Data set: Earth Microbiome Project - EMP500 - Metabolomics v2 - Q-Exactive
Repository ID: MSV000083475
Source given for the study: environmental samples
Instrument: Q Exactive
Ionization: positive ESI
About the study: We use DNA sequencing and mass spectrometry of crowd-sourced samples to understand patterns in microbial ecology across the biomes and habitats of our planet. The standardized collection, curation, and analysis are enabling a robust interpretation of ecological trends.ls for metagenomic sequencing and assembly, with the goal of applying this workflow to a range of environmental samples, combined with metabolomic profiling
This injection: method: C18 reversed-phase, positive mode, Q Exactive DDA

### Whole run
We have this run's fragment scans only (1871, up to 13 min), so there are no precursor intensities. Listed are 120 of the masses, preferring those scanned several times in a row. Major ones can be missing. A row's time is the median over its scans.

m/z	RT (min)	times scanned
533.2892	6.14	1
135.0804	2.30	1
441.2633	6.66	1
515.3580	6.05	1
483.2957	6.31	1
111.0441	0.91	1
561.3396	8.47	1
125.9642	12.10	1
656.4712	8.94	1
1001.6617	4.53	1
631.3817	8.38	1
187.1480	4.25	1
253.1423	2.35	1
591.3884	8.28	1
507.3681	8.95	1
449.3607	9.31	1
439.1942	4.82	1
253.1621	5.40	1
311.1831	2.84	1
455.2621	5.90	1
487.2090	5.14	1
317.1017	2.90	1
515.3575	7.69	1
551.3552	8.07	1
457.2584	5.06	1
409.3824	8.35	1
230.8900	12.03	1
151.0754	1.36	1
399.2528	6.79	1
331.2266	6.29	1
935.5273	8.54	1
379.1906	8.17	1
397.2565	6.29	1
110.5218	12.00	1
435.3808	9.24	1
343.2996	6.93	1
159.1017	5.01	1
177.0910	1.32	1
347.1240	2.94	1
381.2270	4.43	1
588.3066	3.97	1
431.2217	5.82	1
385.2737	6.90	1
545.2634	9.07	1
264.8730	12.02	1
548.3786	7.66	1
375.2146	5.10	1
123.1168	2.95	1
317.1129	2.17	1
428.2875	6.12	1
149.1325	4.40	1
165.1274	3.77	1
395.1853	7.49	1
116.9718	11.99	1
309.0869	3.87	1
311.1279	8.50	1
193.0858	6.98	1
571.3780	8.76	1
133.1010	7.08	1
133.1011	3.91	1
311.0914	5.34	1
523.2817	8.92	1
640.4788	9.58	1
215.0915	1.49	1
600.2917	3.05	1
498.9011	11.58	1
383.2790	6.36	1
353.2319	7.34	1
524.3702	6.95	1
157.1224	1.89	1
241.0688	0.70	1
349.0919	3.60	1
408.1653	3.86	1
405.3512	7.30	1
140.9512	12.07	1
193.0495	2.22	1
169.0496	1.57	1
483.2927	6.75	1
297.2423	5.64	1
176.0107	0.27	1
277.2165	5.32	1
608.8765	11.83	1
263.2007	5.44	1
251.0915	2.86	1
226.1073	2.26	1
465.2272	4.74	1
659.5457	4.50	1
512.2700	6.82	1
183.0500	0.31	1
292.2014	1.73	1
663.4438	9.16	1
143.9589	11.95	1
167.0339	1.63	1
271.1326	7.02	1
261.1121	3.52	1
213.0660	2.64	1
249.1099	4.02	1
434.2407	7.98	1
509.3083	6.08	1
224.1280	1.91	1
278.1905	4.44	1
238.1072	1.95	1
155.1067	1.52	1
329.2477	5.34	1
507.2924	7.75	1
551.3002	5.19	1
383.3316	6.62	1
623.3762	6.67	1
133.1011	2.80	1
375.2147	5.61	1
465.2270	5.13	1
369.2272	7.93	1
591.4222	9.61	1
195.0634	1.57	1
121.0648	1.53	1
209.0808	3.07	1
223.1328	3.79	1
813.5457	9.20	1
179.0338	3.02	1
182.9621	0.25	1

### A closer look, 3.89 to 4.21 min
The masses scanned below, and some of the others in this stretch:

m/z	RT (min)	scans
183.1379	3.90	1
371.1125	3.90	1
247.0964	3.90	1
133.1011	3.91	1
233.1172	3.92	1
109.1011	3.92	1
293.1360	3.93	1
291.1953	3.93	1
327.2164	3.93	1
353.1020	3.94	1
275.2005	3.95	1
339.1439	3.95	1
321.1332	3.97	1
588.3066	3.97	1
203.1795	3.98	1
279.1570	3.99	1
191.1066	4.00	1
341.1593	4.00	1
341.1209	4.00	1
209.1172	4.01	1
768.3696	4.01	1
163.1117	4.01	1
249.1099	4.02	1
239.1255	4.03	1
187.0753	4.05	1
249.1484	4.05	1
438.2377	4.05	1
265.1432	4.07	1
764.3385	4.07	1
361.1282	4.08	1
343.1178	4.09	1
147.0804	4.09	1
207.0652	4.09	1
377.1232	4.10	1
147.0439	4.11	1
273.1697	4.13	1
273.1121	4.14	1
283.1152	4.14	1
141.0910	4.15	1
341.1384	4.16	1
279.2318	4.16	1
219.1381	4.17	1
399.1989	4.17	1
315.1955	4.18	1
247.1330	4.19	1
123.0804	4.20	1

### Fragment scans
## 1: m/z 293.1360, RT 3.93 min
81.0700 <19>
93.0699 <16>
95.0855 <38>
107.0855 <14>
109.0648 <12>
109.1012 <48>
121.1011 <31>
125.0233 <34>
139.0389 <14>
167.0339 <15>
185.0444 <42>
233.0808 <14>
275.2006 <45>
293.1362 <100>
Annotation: Likely formula C14H22O5 ([M+Na]+, ion C14H22NaO5+).
Fragment ions: 293.1362 C14H22NaO5+ (precursor); 185.0444 C8H9O5+; 167.0339 C8H7O4+; 139.0389 C7H7O3+; 125.0233 C6H5O3+; 109.1012 C8H13+; 109.0648 C7H9O+; 107.0855 C8H11+; 95.0855 C7H11+; 93.0699 C7H9+; 81.0700 C6H9+

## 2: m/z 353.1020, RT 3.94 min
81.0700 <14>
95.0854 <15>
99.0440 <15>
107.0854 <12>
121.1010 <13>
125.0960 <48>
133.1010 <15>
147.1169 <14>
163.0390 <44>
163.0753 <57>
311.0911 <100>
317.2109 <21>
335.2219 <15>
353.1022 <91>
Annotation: Tentative composition C20H17O6+.
Fragment ions: 353.1022 C20H17O6+ (precursor); 311.0911 C18H15O5+ (loss of C2H2O); 163.0753 C10H11O2+; 163.0390 C9H7O3+; 107.0854 C8H11+; 99.0440 C5H7O2+; 81.0700 C6H9+

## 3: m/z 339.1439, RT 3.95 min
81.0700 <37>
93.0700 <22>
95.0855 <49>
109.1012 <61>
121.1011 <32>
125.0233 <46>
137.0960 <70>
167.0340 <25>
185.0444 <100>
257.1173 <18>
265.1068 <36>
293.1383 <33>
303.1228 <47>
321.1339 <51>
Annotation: Ion formula C17H23O7+; adduct and structure open.
Fragment ions: 321.1339 C17H21O6+ (loss of H2O); 303.1228 C17H19O5+ (loss of 2 H2O); 293.1383 C16H21O5+ (loss of CH2O2); 265.1068 C14H17O5+ (loss of C3H6O2); 257.1173 C16H17O3+; 185.0444 C8H9O5+; 167.0340 C8H7O4+; 137.0960 C9H13O+; 125.0233 C6H5O3+; 109.1012 C8H13+; 95.0855 C7H11+; 93.0700 C7H9+; 81.0700 C6H9+

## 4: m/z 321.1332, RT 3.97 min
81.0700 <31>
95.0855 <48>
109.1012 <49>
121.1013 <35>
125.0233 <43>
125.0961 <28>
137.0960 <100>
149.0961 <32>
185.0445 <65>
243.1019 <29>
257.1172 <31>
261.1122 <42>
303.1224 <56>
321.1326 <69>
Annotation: Ion formula C17H21O6+; adduct and structure open.
Fragment ions: 321.1326 C17H21O6+ (precursor); 303.1224 C17H19O5+ (loss of H2O); 261.1122 C15H17O4+ (loss of C2H4O2); 257.1172 C16H17O3+ (loss of CH2O2 + H2O); 243.1019 C15H15O3+ (loss of C2H6O3); 185.0445 C8H9O5+; 149.0961 C10H13O+; 137.0960 C9H13O+; 125.0961 C8H13O+; 125.0233 C6H5O3+; 109.1012 C8H13+; 95.0855 C7H11+; 81.0700 C6H9+

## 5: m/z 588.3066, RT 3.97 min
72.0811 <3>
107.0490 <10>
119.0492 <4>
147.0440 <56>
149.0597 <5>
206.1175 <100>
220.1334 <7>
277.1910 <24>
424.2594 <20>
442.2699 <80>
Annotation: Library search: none. Tentative formulas, best first: C34H42N3O6+, score 0.44. Small ions: 107.0490 C7H7O+.

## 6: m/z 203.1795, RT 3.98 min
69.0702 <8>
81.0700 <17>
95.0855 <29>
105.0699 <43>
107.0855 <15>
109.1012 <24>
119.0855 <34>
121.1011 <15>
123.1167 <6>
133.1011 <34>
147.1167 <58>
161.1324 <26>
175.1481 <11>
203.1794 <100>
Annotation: Ion formula C15H23+; adduct and structure open.
Fragment ions: 203.1794 C15H23+ (precursor); 175.1481 C13H19+ (loss of C2H4); 161.1324 C12H17+ (loss of C3H6); 147.1167 C11H15+ (loss of C4H8); 133.1011 C10H13+ (loss of C5H10); 123.1167 C9H15+ (loss of C6H8); 119.0855 C9H11+ (loss of C6H12); 109.1012 C8H13+ (loss of C7H10); 107.0855 C8H11+ (loss of C7H12); 105.0699 C8H9+ (loss of C7H14); 95.0855 C7H11+; 81.0700 C6H9+; 69.0702 C5H9+

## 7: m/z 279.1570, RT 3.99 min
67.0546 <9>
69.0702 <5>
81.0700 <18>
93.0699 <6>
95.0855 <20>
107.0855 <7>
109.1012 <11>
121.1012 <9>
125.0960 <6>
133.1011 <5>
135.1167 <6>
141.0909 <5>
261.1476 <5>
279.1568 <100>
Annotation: Tentative composition C14H24NaO4+.
Fragment ions: 279.1568 C14H24NaO4+ (precursor); 141.0909 C8H13O2+; 135.1167 C10H15+; 133.1011 C10H13+; 125.0960 C8H13O+; 109.1012 C8H13+; 107.0855 C8H11+; 95.0855 C7H11+; 93.0699 C7H9+; 81.0700 C6H9+; 69.0702 C5H9+; 67.0546 C5H7+

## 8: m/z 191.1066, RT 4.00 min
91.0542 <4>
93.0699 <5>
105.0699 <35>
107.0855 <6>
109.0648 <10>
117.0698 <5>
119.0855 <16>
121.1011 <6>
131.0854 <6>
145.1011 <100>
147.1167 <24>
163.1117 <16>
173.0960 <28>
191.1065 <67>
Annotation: Ion formula C12H15O2+; adduct and structure open.
Fragment ions: 191.1065 C12H15O2+ (precursor); 173.0960 C12H13O+ (loss of H2O); 163.1117 C11H15O+ (loss of CO); 147.1167 C11H15+ (loss of CO2); 145.1011 C11H13+ (loss of CH2O2); 131.0854 C10H11+ (loss of C2H4O2); 119.0855 C9H11+ (loss of C3H4O2); 117.0698 C9H9+ (loss of C3H6O2); 109.0648 C7H9O+ (loss of C5H6O); 107.0855 C8H11+ (loss of C4H4O2); 105.0699 C8H9+ (loss of C4H6O2); 93.0699 C7H9+ (loss of C5H6O2); 91.0542 C7H7+

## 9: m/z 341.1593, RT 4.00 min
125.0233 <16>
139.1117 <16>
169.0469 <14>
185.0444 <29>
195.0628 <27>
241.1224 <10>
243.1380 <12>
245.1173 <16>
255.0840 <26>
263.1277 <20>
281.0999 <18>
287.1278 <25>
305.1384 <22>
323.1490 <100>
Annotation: Likely formula C17H24O7 ([M+H]+, ion C17H25O7+).
Fragment ions: 323.1490 C17H23O6+ (loss of H2O); 305.1384 C17H21O5+ (loss of 2 H2O); 287.1278 C17H19O4+ (loss of 3 H2O); 263.1277 C15H19O4+ (loss of C2H6O3); 245.1173 C15H17O3+; 243.1380 C16H19O2+; 241.1224 C16H17O2+; 185.0444 C8H9O5+; 139.1117 C9H15O+; 125.0233 C6H5O3+

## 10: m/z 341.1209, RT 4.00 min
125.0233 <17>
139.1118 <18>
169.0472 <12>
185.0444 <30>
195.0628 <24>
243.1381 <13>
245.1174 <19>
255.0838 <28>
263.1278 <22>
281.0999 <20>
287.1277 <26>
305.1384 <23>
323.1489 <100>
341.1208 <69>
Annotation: Tentative composition C14H22NaO8+.

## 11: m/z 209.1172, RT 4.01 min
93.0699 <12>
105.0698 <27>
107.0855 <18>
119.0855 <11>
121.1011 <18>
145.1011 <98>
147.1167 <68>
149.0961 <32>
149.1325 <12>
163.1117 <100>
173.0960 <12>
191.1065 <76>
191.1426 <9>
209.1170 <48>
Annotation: Ion formula C12H17O3+; adduct and structure open.
Fragment ions: 209.1170 C12H17O3+ (precursor); 191.1065 C12H15O2+ (loss of H2O); 173.0960 C12H13O+ (loss of 2 H2O); 163.1117 C11H15O+ (loss of CH2O2); 149.0961 C10H13O+ (loss of C2H4O2); 147.1167 C11H15+ (loss of CH2O3); 145.1011 C11H13+ (loss of CH2O2 + H2O); 119.0855 C9H11+ (loss of C3H6O3); 107.0855 C8H11+; 105.0698 C8H9+; 93.0699 C7H9+

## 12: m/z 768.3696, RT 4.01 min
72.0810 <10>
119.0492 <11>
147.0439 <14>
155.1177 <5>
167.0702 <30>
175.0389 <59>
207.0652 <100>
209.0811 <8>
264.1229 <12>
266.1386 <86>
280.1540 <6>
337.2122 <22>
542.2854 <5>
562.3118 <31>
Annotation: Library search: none. No confident formula. Small ions: 155.1177 C8H15N2O+, 72.0810 C4H10N+.

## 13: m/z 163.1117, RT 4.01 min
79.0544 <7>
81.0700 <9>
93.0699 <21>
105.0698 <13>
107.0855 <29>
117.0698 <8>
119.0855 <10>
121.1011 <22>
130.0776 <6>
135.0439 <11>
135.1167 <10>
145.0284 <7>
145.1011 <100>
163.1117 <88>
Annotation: Ion formula C11H15O+; adduct and structure open.
Fragment ions: 163.1117 C11H15O+ (precursor); 145.1011 C11H13+ (loss of H2O); 135.1167 C10H15+ (loss of CO); 119.0855 C9H11+ (loss of C2H4O); 117.0698 C9H9+ (loss of C2H6O); 107.0855 C8H11+ (loss of C3H4O); 105.0698 C8H9+ (loss of C3H6O); 93.0699 C7H9+ (loss of C4H6O); 81.0700 C6H9+ (loss of C5H6O); 79.0544 C6H7+ (loss of C5H8O)

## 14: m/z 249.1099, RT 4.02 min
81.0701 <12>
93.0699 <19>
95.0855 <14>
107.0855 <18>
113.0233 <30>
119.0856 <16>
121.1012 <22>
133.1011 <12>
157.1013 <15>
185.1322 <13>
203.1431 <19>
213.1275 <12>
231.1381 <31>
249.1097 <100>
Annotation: Tentative composition C12H18NaO4+. This ion alone may not settle the call.
Fragment ions: 249.1097 C12H18NaO4+ (precursor); 157.1013 C12H13+; 133.1011 C10H13+; 119.0856 C9H11+; 113.0233 C5H5O3+; 107.0855 C8H11+; 95.0855 C7H11+; 93.0699 C7H9+; 81.0701 C6H9+

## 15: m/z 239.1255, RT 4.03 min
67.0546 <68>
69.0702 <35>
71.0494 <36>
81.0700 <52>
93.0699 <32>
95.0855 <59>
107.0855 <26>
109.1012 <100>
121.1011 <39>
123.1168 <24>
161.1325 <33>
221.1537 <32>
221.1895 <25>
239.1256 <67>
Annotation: Tentative composition C11H20NaO4+. This spectrum alone may not be enough to confirm it.
Fragment ions: 239.1256 C11H20NaO4+ (precursor); 123.1168 C9H15+; 109.1012 C8H13+; 107.0855 C8H11+; 95.0855 C7H11+; 93.0699 C7H9+; 81.0700 C6H9+; 71.0494 C4H7O+; 69.0702 C5H9+; 67.0546 C5H7+

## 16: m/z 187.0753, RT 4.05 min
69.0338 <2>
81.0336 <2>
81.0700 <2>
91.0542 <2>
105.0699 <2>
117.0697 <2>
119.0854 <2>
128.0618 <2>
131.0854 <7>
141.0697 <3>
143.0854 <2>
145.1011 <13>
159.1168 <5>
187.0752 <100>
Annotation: Ion formula C12H11O2+; adduct and structure open.
Fragment ions: 187.0752 C12H11O2+ (precursor); 143.0854 C11H11+ (loss of CO2); 141.0697 C11H9+ (loss of CH2O2); 131.0854 C10H11+ (loss of C2O2); 128.0618 C10H8+•; 117.0697 C9H9+ (loss of C3H2O2); 105.0699 C8H9+ (loss of C4H2O2); 91.0542 C7H7+ (loss of C5H4O2); 81.0336 C5H5O+; 69.0338 C4H5O+

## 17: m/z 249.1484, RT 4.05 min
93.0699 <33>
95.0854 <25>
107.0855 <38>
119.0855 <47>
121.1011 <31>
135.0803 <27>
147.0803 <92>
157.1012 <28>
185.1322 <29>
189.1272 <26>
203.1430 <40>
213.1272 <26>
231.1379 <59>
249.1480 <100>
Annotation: Likely formula C15H20O3 ([M+H]+, ion C15H21O3+).
Fragment ions: 249.1480 C15H21O3+ (precursor); 231.1379 C15H19O2+ (loss of H2O); 213.1272 C15H17O+ (loss of 2 H2O); 203.1430 C14H19O+ (loss of CH2O2); 189.1272 C13H17O+ (loss of C2H4O2); 185.1322 C14H17+ (loss of CH2O2 + H2O); 157.1012 C12H13+ (loss of C3H8O3); 147.0803 C10H11O+; 135.0803 C9H11O+; 119.0855 C9H11+; 107.0855 C8H11+; 95.0854 C7H11+; 93.0699 C7H9+

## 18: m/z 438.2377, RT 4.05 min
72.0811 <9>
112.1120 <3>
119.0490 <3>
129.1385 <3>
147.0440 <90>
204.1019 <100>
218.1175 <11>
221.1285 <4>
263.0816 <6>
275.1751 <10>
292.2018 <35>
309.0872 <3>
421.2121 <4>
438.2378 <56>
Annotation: Formula C25H31N3O4, ion [M+H]+. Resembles Dicoumaroyl Spermidine (O=C(C=Cc1ccc(O)cc1)NCCCCNCCCNC(=O)C=Cc1ccc(O)cc1) but not peak for peak; possibly an isomer.
Fragment ions: 438.2378 C25H32N3O4+ (precursor); 421.2121 C25H29N2O4+ (loss of NH3); 292.2018 C16H26N3O2+; 275.1751 C16H23N2O2+; 221.1285 C12H17N2O2+; 204.1019 C12H14NO2+; 147.0440 C9H7O2+; 129.1385 C7H17N2+; 119.0490 C8H7O+; 72.0811 C4H10N+

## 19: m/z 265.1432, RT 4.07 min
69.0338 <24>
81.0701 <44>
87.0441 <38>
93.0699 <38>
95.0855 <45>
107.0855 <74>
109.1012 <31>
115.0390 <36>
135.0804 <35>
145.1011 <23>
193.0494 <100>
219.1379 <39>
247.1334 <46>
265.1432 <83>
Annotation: Ion formula C15H21O4+; adduct and structure open.
Fragment ions: 265.1432 C15H21O4+ (precursor); 247.1334 C15H19O3+ (loss of H2O); 219.1379 C14H19O2+ (loss of CH2O2); 193.0494 C10H9O4+ (loss of C5H12); 145.1011 C11H13+; 135.0804 C9H11O+; 115.0390 C5H7O3+; 109.1012 C8H13+; 107.0855 C8H11+; 95.0855 C7H11+; 93.0699 C7H9+; 87.0441 C4H7O2+; 81.0701 C6H9+; 69.0338 C4H5O+

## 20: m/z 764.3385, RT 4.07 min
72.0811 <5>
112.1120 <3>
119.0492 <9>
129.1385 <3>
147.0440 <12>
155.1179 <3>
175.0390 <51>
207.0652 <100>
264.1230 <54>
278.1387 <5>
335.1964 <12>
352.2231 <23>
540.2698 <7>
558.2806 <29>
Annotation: Likely formula C40H49N3O12 ([M+H]+, ion C40H50N3O12+).
Fragment ions: 558.2806 C29H40N3O8+; 540.2698 C29H38N3O7+; 352.2231 C18H30N3O4+; 335.1964 C18H27N2O4+; 278.1387 C15H20NO4+; 264.1230 C14H18NO4+; 207.0652 C11H11O4+; 175.0390 C10H7O3+; 147.0440 C9H7O2+; 119.0492 C8H7O+; 72.0811 C4H10N+
Candidates for C40H49N3O12 [M+H]+, with the chance of each: COc1cc(C=CC(=O)NCCCCN(CCCNC(=O)C=Cc2cc(OC)c(O)c(OC)c2)C(=O)C=Cc2cc(OC)c(O)c(OC)c2)cc(OC)c1O (in silico) (0.19); none of these (0.81)

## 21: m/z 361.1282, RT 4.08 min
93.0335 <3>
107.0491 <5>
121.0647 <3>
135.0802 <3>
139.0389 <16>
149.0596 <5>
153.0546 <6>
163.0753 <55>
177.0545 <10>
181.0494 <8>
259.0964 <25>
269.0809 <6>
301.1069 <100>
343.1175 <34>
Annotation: Likely formula C19H20O7 ([M+H]+, ion C19H21O7+).
Fragment ions: 343.1175 C19H19O6+ (loss of H2O); 301.1069 C17H17O5+ (loss of C2H4O2); 269.0809 C16H13O4+ (loss of C3H8O3); 259.0964 C15H15O4+; 181.0494 C9H9O4+; 177.0545 C10H9O3+; 163.0753 C10H11O2+; 153.0546 C8H9O3+; 149.0596 C9H9O2+; 139.0389 C7H7O3+; 107.0491 C7H7O+

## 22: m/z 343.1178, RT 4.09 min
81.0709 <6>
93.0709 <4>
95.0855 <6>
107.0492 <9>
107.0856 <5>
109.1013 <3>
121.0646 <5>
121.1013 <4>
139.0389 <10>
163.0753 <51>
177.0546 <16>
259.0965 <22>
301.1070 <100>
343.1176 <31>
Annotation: Appears at about the same time as scan 21, and together they fit one molecule, C19H20O7, as [M+H]+ there and [M+H-H2O]+ here. That would make the ion C19H19O6+.
Fragment ions: 343.1176 C19H19O6+ (precursor); 301.1070 C17H17O5+ (loss of C2H2O); 259.0965 C15H15O4+ (loss of C4H4O2); 177.0546 C10H9O3+; 163.0753 C10H11O2+; 139.0389 C7H7O3+; 121.0646 C8H9O+; 107.0856 C8H11+; 107.0492 C7H7O+; 95.0855 C7H11+

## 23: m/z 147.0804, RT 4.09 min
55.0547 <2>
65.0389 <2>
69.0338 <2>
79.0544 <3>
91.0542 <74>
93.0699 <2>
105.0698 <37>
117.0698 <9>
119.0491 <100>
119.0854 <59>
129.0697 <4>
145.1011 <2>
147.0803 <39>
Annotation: Ion formula C10H11O+; adduct and structure open.
Fragment ions: 147.0803 C10H11O+ (precursor); 119.0854 C9H11+ (loss of CO); 119.0491 C8H7O+ (loss of C2H4); 117.0698 C9H9+ (loss of CH2O); 105.0698 C8H9+ (loss of C2H2O); 91.0542 C7H7+ (loss of C3H4O)

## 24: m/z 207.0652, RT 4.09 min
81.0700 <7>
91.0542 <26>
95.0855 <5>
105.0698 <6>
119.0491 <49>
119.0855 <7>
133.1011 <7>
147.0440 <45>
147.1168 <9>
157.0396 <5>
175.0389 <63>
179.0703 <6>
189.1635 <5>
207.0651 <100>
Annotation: Ion formula C11H11O4+; adduct and structure open. Class: Cinnamic acids and derivatives.
Fragment ions: 207.0651 C11H11O4+ (precursor); 179.0703 C10H11O3+ (loss of CO); 175.0389 C10H7O3+ (loss of CH4O); 147.0440 C9H7O2+ (loss of C2H4O2); 119.0855 C9H11+ (loss of C2O4); 119.0491 C8H7O+ (loss of C3H4O3); 105.0698 C8H9+; 91.0542 C7H7+

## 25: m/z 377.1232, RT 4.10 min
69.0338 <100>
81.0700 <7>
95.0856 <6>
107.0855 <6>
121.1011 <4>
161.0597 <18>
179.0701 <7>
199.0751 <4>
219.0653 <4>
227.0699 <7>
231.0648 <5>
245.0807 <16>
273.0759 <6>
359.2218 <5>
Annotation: Likely formula C19H20O8 ([M+H]+, ion C19H21O8+).
Fragment ions: 273.0759 C15H13O5+; 245.0807 C14H13O4+; 231.0648 C13H11O4+; 227.0699 C14H11O3+; 219.0653 C12H11O4+; 199.0751 C13H11O2+; 179.0701 C10H11O3+; 161.0597 C10H9O2+; 107.0855 C8H11+; 95.0856 C7H11+; 81.0700 C6H9+; 69.0338 C4H5O+

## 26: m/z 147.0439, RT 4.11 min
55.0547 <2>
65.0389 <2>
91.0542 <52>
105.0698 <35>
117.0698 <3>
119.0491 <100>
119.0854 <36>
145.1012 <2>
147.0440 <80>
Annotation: Ion formula C9H7O2+; adduct and structure open. May be an in-source fragment.
Fragment ions: 147.0440 C9H7O2+ (precursor); 119.0491 C8H7O+ (loss of CO); 91.0542 C7H7+ (loss of C2O2)

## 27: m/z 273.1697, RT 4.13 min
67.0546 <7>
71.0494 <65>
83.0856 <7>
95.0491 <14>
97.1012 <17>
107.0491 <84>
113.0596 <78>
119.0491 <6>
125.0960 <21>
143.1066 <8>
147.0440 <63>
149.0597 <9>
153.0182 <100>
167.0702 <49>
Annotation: Tentative composition C14H25O5+.
Fragment ions: 149.0597 C9H9O2+; 147.0440 C9H7O2+; 143.1066 C8H15O2+; 125.0960 C8H13O+; 119.0491 C8H7O+; 113.0596 C6H9O2+; 107.0491 C7H7O+; 97.1012 C7H13+; 95.0491 C6H7O+; 83.0856 C6H11+; 71.0494 C4H7O+; 67.0546 C5H7+

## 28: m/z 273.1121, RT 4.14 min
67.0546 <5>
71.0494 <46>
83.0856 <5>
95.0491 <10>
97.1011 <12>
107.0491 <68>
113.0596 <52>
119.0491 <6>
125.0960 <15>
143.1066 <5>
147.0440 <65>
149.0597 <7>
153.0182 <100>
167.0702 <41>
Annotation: Ion formula C16H17O4+; adduct and structure open.
Fragment ions: 167.0702 C9H11O3+; 153.0182 C7H5O4+; 149.0597 C9H9O2+; 147.0440 C9H7O2+; 125.0960 C8H13O+; 119.0491 C8H7O+; 113.0596 C6H9O2+; 107.0491 C7H7O+; 95.0491 C6H7O+; 83.0856 C6H11+; 71.0494 C4H7O+; 67.0546 C5H7+

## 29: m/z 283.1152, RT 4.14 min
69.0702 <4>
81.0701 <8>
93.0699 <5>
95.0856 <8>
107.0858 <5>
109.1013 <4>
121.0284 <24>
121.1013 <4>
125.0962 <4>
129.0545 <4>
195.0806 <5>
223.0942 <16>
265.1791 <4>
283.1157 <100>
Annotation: Tentative composition C12H20NaO6+.
Fragment ions: 283.1157 C12H20NaO6+ (precursor); 223.0942 C10H16NaO4+ (loss of C2H4O2); 129.0545 C6H9O3+; 125.0962 C8H13O+; 121.0284 C7H5O2+; 109.1013 C8H13+; 107.0858 C8H11+; 95.0856 C7H11+; 93.0699 C7H9+; 81.0701 C6H9+; 69.0702 C5H9+

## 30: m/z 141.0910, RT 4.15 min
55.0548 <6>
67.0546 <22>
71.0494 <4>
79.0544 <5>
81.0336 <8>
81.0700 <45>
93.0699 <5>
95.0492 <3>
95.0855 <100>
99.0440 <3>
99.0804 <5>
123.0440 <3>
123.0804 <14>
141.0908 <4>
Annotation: Likely formula C8H12O2 ([M+H]+, ion C8H13O2+).
Fragment ions: 141.0908 C8H13O2+ (precursor); 123.0804 C8H11O+ (loss of H2O); 99.0804 C6H11O+ (loss of C2H2O); 95.0855 C7H11+ (loss of CH2O2); 93.0699 C7H9+ (loss of CH4O2); 81.0700 C6H9+ (loss of C2H4O2); 81.0336 C5H5O+ (loss of C3H8O); 79.0544 C6H7+ (loss of C2H6O2); 71.0494 C4H7O+ (loss of C4H6O); 67.0546 C5H7+ (loss of C3H6O2); 55.0548 C4H7+ (loss of C4H6O2)

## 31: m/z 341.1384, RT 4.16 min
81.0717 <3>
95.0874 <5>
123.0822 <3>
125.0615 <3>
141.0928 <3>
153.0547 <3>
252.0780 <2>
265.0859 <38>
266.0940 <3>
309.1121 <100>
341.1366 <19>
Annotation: Ion formula C20H21O5+; adduct and structure open.
Fragment ions: 341.1366 C20H21O5+ (precursor); 309.1121 C19H17O4+ (loss of CH4O); 265.0859 C17H13O3+ (loss of C3H8O2)

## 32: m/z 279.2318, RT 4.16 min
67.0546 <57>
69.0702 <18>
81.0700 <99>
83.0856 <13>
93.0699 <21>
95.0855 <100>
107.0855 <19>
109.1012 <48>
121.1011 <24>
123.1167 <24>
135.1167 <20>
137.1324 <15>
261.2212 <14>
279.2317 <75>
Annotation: Ion formula C18H31O2+; adduct and structure open.
Fragment ions: 279.2317 C18H31O2+ (precursor); 261.2212 C18H29O+ (loss of H2O); 137.1324 C10H17+; 135.1167 C10H15+; 123.1167 C9H15+; 109.1012 C8H13+; 107.0855 C8H11+; 95.0855 C7H11+; 93.0699 C7H9+; 83.0856 C6H11+; 81.0700 C6H9+; 69.0702 C5H9+; 67.0546 C5H7+

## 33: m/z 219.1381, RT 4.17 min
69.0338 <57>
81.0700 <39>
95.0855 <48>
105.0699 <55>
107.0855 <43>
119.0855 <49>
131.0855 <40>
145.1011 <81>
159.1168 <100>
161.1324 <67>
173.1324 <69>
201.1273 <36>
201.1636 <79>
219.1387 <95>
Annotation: Ion formula C14H19O2+; adduct and structure open.
Fragment ions: 219.1387 C14H19O2+ (precursor); 201.1273 C14H17O+ (loss of H2O); 173.1324 C13H17+ (loss of CH2O2); 161.1324 C12H17+ (loss of C2H2O2); 159.1168 C12H15+ (loss of C2H4O2); 145.1011 C11H13+ (loss of C3H6O2); 131.0855 C10H11+ (loss of C4H8O2); 119.0855 C9H11+; 107.0855 C8H11+; 105.0699 C8H9+; 95.0855 C7H11+; 81.0700 C6H9+; 69.0338 C4H5O+

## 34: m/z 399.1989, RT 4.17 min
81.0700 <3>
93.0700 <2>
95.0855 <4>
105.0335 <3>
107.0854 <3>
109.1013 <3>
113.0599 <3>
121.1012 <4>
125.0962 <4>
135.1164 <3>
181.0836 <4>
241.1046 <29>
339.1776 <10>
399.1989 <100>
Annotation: Likely formula C18H32O8 ([M+Na]+, ion C18H32NaO8+).
Fragment ions: 399.1989 C18H32NaO8+ (precursor); 339.1776 C16H28NaO6+ (loss of C2H4O2); 241.1046 C10H18NaO5+; 181.0836 C8H14NaO3+; 135.1164 C10H15+; 125.0962 C8H13O+; 113.0599 C6H9O2+; 109.1013 C8H13+; 107.0854 C8H11+; 105.0335 C7H5O+; 95.0855 C7H11+; 93.0700 C7H9+; 81.0700 C6H9+

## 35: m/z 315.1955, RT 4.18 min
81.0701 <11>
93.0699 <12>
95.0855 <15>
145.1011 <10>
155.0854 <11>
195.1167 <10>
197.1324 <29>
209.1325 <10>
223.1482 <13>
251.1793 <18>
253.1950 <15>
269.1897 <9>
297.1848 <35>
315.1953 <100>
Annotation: Ion formula C20H27O3+; adduct and structure open.
Fragment ions: 315.1953 C20H27O3+ (precursor); 297.1848 C20H25O2+ (loss of H2O); 269.1897 C19H25O+ (loss of CH2O2); 253.1950 C19H25+ (loss of CH2O3); 251.1793 C19H23+ (loss of CH2O2 + H2O); 223.1482 C17H19+ (loss of C3H8O3); 209.1325 C16H17+; 197.1324 C15H17+; 195.1167 C15H15+; 155.0854 C12H11+; 145.1011 C11H13+; 95.0855 C7H11+; 93.0699 C7H9+; 81.0701 C6H9+

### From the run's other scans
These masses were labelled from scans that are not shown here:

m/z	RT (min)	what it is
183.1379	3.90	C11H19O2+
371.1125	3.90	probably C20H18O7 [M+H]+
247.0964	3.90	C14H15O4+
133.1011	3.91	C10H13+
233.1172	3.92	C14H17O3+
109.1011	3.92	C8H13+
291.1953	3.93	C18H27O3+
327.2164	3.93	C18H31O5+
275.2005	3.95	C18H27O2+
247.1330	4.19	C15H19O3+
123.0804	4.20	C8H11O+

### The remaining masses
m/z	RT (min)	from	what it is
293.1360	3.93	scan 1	probably C14H22O5 [M+Na]+
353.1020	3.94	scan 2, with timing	probably [M+H-H2O]+ of the molecule that gives 371.1125 (C20H18O7)
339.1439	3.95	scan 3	C17H23O7+
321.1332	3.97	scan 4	C17H21O6+
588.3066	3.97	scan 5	unlabelled
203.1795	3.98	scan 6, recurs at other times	C15H23+ (perhaps background, or a peak's tail)
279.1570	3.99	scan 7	tentatively C14H24NaO4+
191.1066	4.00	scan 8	C12H15O2+
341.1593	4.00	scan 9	probably C17H24O7 [M+H]+
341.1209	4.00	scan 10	tentatively C14H22NaO8+
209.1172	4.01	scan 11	C12H17O3+
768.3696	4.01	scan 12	unlabelled
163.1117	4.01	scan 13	C11H15O+
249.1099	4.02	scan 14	tentatively C12H18NaO4+
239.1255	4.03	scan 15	tentatively C11H20NaO4+
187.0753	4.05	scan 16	C12H11O2+
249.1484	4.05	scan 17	probably C15H20O3 [M+H]+
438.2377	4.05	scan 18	tentatively Dicoumaroyl Spermidine or an isomer, C25H31N3O4 [M+H]+
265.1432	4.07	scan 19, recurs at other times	C15H21O4+ (perhaps background, or a peak's tail)
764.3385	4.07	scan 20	probably C40H49N3O12 [M+H]+
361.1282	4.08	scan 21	probably C19H20O7 [M+H]+
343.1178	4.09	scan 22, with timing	probably [M+H-H2O]+ of the molecule that gives 361.1282 (C19H20O7)
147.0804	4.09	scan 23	C10H11O+
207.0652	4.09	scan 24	C11H11O4+
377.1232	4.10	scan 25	probably C19H20O8 [M+H]+
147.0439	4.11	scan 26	C9H7O2+
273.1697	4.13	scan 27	tentatively C14H25O5+
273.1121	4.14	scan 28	C16H17O4+
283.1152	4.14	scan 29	tentatively C12H20NaO6+
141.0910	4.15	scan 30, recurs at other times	probably C8H12O2 [M+H]+ (perhaps background, or a peak's tail)
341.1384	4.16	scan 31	C20H21O5+
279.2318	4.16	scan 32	C18H31O2+
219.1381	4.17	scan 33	C14H19O2+
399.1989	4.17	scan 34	probably C18H32O8 [M+Na]+
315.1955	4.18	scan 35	C20H27O3+

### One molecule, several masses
- At 3.90 min, 2 masses probably come from one molecule, C20H18O7: 371.1125 [M+H]+ and 353.1020 [M+H-H2O]+.
- At 4.08 min, 2 masses probably come from one molecule, C19H20O7: 361.1282 [M+H]+ and 343.1178 [M+H-H2O]+.